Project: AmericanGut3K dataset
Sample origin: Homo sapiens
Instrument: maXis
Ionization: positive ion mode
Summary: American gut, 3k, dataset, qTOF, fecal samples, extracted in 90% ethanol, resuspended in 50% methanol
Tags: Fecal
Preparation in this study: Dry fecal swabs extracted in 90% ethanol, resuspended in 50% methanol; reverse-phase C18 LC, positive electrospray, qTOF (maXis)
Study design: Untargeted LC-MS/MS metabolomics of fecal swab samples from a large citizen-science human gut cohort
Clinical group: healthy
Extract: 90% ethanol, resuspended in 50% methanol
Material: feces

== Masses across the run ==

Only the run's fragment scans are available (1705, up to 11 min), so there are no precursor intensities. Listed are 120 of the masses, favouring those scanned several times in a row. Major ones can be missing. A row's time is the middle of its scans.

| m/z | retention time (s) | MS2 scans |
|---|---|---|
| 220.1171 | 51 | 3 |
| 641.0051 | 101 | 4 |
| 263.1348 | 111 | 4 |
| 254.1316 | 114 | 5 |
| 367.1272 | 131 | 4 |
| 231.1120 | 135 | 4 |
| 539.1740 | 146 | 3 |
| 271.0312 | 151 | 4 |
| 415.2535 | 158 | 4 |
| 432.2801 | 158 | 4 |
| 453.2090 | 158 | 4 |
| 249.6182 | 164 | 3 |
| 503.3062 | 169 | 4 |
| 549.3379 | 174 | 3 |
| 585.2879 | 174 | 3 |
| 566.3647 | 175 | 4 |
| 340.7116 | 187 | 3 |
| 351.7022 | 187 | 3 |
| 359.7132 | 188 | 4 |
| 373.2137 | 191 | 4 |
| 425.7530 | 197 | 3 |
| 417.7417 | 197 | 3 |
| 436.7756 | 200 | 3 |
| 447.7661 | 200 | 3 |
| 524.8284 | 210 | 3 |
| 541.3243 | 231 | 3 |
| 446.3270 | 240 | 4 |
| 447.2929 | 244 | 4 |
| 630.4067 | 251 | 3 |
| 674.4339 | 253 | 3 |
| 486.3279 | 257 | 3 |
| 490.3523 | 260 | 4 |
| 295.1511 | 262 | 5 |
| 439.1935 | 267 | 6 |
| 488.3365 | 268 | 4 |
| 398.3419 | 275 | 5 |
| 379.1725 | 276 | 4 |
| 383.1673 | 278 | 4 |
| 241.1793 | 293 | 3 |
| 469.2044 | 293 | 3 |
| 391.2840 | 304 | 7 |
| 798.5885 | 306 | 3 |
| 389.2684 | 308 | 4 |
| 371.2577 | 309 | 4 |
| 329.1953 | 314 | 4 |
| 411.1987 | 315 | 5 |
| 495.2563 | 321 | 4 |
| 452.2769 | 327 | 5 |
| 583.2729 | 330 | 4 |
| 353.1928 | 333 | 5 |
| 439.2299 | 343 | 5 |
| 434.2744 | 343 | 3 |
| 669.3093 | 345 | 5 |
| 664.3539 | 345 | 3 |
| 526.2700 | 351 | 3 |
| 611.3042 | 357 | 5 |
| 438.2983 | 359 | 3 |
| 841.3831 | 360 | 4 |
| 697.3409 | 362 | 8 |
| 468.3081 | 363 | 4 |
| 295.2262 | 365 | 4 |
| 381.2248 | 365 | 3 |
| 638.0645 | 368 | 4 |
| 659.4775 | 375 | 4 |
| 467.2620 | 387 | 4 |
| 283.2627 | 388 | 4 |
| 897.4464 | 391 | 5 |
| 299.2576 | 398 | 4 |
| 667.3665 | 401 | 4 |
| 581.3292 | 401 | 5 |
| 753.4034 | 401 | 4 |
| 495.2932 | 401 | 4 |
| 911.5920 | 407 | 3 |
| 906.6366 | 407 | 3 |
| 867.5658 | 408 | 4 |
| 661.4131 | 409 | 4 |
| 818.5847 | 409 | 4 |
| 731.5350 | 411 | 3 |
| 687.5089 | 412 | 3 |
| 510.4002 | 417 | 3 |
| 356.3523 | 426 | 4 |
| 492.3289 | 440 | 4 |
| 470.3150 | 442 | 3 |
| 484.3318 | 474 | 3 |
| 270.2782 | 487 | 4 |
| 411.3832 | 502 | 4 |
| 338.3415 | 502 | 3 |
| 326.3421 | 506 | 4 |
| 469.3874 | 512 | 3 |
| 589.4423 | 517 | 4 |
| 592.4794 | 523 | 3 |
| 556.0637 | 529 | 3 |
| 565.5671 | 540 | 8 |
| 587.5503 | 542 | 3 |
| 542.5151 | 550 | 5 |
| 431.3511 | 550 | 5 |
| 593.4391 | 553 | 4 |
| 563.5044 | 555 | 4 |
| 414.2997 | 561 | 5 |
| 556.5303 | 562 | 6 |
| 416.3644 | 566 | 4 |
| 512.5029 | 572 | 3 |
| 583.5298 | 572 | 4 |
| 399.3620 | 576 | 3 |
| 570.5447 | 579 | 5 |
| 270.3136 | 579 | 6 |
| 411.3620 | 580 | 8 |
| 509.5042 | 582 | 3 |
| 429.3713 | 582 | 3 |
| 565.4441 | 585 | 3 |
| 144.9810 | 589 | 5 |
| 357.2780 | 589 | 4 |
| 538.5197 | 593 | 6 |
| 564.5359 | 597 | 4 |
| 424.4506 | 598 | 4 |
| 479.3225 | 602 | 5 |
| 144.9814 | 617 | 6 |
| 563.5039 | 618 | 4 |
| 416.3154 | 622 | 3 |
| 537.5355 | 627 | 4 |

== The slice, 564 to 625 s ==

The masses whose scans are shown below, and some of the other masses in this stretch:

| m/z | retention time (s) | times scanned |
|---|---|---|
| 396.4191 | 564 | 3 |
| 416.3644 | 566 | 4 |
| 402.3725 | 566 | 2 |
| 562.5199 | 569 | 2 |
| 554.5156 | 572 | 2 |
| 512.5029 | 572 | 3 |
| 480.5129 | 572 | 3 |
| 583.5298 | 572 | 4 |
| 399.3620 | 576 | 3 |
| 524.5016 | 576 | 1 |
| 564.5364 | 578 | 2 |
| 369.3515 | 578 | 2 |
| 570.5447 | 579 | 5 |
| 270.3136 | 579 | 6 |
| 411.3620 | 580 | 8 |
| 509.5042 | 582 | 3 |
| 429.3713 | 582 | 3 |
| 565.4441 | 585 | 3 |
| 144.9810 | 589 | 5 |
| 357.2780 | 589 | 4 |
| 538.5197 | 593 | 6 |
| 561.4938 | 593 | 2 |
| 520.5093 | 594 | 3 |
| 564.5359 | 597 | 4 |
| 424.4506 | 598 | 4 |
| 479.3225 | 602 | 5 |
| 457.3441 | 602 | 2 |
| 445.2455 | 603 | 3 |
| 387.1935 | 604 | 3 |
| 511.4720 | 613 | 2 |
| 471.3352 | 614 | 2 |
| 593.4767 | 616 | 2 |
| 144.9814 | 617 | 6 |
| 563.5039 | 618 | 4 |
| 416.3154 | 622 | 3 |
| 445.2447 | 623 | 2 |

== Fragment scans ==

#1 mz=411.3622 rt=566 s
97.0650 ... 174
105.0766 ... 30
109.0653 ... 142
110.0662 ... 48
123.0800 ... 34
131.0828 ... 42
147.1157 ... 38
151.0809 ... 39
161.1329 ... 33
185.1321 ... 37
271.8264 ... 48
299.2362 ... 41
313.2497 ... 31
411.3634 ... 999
Assigned ions: 299.2362 C21H31O+, 185.1321 C14H17+, 147.1157 C11H15+, 123.0800 C8H11O+, 109.0653 C7H9O+, 97.0650 C6H9O+. Ion formula probably C29H47O+. Likely class: Steroids and steroid derivatives.
Chance of each structure for C29H46O [M+H]+: Stigmasta-4,22-dien-3-one, CCC(C=CC(C)C1CCC2C3CCC4=CC(=O)CCC4(C)C3CCC12C)C(C)C: 0.05; CCC(=CCC(C)C)C(C)C1CCC2C3CCC4=CC(=O)CCC4(C)C3CCC12C: 0.03; C=C(CCC(C)C1CCC2C3CCC4=CC(=O)CCC4(C)C3CCC12C)C(C)(C)C: 0.03; other: 0.89

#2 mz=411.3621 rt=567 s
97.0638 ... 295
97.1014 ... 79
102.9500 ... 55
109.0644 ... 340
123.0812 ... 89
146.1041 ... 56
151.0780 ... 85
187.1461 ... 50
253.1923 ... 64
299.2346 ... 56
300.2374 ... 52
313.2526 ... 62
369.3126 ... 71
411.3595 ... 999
Fragment formulas: 369.3126 C26H41O+, 313.2526 C22H33O+, 123.0812 C8H11O+, 109.0644 C7H9O+, 97.1014 C7H13+, 97.0638 C6H9O+. Ion formula probably C29H47O+.

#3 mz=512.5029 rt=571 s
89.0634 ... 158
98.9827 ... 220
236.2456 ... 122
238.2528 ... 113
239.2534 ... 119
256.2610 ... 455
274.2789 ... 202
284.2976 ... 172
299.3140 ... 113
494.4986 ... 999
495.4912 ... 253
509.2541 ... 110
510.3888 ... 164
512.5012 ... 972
Likely formula C32H65NO3 ([M+H]+, ion C32H66NO3+).

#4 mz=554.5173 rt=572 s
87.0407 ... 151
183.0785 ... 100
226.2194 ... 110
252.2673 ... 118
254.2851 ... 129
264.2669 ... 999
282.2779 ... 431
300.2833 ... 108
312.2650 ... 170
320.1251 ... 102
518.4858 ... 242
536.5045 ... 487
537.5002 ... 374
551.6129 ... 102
Precursor loses H2O to 536.5045. Fragment formulas: 536.5045 C34H66NO3+, 282.2779 C18H36NO+, 264.2669 C18H34N+. Tentatively the lipid Cer 34:1;O3 (C34H67NO4, [M+H]+).

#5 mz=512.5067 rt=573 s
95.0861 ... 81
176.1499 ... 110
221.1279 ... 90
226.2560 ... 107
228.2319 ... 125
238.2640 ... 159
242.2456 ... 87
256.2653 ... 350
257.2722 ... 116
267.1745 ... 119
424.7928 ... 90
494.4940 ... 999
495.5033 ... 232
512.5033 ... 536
Precursor loses H2O to 494.4940. Tentatively the lipid Cer 32:0;O2 (C32H65NO3, [M+H]+). This scan alone may not settle the call.

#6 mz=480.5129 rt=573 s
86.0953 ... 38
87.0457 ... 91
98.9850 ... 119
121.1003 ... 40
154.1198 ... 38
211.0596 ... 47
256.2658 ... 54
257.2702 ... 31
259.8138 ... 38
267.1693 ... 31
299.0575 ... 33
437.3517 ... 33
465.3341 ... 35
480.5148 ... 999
Ion formula probably C32H66NO+. This scan alone may not settle the call.

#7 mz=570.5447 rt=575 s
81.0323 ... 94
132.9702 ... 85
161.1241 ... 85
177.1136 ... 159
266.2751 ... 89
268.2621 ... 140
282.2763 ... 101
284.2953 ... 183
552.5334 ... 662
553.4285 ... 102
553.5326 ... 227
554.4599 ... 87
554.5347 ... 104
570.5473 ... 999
Precursor loses H2O to 552.5334. Fragments: 552.5334 C35H70NO3+, 284.2953 C18H38NO+, 268.2621 C17H34NO+, 81.0323 C5H5O+. Likely formula C35H71NO4 ([M+H]+, ion C35H72NO4+).

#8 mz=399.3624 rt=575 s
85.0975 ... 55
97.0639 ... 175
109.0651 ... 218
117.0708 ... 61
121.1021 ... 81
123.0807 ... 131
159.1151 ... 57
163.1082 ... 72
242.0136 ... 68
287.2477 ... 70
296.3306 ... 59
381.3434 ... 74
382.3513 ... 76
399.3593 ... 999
Assigned ions: 123.0807 C8H11O+, 121.1021 C9H13+, 109.0651 C7H9O+, 97.0639 C6H9O+. Likely formula C28H46O ([M+H]+, ion C28H47O+).

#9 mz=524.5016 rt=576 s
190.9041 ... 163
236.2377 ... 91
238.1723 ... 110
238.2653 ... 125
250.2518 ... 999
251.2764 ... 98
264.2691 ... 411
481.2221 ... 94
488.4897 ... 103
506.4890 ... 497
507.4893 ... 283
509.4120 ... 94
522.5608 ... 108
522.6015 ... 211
Assigned ions: 506.4890 C33H64NO2+, 264.2691 C18H34N+, 250.2518 C17H32N+, 236.2377 C16H30N+. ceramide; Cer 33:1;O2; C33H65NO3; [M+H]+. Sum composition; the individual chains are not resolved.

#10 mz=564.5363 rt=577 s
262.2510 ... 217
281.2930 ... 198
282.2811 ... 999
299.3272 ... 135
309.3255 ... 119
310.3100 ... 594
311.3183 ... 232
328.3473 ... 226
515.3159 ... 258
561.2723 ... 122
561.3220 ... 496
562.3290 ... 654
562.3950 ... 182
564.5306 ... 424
Fragments: 310.3100 C20H40NO+, 282.2811 C18H36NO+, 262.2510 C18H32N+. Ion formula probably C36H70NO3+.

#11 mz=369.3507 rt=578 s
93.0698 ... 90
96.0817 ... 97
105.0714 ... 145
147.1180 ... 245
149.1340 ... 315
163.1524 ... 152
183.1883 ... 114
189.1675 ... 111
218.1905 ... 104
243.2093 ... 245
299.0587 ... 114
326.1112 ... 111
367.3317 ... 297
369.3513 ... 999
The ion is C27H45+. This scan alone may not settle the call.

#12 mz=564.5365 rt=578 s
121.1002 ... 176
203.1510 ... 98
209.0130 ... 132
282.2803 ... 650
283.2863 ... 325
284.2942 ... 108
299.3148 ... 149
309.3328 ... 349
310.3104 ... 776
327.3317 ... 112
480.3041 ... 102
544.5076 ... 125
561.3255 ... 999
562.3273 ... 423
Fragment formulas: 310.3104 C20H40NO+, 284.2942 C18H38NO+, 282.2803 C18H36NO+, 121.1002 C9H13+. Ion formula probably C36H70NO3+.

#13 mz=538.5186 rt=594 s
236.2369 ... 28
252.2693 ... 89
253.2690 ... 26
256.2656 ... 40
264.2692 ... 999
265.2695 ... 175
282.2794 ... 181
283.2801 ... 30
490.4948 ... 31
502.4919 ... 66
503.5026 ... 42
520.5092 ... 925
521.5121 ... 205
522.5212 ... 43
Fragment formulas: 520.5092 C34H66NO2+, 282.2794 C18H36NO+, 264.2692 C18H34N+. Level 3: Cer 18:1;O2/16:0 | C34H67NO3 | [M+H]+. Double-bond positions are not determined.

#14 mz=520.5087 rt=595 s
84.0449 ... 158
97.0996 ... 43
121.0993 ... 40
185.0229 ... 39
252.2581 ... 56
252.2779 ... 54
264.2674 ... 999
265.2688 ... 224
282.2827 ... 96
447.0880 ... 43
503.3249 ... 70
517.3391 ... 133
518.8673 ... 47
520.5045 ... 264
Comes out with scan 13, and together they fit one molecule, C34H67NO3, as [M+H]+ there and [M+H-H2O]+ here. The ion is then C34H66NO2+.

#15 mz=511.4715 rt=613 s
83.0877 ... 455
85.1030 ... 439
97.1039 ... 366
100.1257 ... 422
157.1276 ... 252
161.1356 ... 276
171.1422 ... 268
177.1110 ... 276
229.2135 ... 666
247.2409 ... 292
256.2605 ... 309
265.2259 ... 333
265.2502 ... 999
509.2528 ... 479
Ion formula probably C32H63O4+. Much of the strong signal is not assigned to this ion.

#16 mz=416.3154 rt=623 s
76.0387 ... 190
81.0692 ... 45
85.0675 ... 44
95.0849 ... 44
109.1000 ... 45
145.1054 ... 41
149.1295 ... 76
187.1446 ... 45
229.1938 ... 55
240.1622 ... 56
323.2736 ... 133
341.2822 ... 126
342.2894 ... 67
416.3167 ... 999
Peaks explained: 323.2736 C24H35+, 76.0387 C2H6NO2+. The ion is C26H42NO3+.
Chance of each structure for C26H43NO4 [M+H-H2O]+: Glycolithocholic acid, CC(CCC(=O)NCC(=O)O)C1CCC2C3CCC4CC(O)CCC4(C)C3CCC12C: 0.10; other: 0.90

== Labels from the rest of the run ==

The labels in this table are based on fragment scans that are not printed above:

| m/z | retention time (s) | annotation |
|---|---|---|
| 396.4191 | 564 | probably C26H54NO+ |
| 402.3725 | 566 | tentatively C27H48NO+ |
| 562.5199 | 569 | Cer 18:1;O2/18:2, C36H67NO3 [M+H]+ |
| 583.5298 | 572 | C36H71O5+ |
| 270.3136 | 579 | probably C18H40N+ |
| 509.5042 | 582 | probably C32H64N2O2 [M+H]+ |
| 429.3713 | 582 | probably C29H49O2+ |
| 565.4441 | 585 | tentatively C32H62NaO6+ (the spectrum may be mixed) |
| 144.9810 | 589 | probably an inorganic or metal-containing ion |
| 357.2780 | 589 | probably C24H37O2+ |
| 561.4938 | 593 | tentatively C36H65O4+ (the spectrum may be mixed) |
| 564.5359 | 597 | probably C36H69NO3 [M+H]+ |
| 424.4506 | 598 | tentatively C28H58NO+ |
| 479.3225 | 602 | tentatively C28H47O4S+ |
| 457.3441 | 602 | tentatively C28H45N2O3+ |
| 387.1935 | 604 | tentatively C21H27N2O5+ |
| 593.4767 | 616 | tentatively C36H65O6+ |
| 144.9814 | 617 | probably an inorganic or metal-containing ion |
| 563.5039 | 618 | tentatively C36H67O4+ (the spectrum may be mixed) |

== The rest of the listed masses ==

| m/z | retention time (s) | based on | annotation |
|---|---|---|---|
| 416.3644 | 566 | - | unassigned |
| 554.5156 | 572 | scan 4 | tentatively Cer 34:1;O3, C34H67NO4 [M+H]+ |
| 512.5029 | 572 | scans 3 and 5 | tentatively Cer 32:0;O2, C32H65NO3 [M+H]+ |
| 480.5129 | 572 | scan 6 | tentatively C32H66NO+ |
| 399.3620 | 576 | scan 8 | probably C28H46O [M+H]+ |
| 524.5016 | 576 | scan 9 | Cer 33:1;O2, C33H65NO3 [M+H]+ |
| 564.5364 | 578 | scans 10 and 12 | tentatively C36H70NO3+ |
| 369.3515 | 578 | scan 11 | probably C27H45+ |
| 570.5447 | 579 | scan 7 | probably C35H71NO4 [M+H]+ |
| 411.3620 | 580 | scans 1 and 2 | tentatively C29H47O+ |
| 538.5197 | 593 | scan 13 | Cer 18:1;O2/16:0, C34H67NO3 [M+H]+ |
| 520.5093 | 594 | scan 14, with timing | probably [M+H-H2O]+ of the molecule that gives 538.5197 (Cer 18:1;O2/16:0) |
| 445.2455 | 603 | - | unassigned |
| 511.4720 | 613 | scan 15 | tentatively C32H63O4+ (the spectrum may be mixed) |
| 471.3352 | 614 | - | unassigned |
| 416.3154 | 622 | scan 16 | C26H42NO3+ |
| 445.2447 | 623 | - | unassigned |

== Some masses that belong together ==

- At 593 s, 2 masses probably come from one molecule, Cer 18:1;O2/16:0 (C34H67NO3): 538.5197 [M+H]+ and 520.5093 [M+H-H2O]+.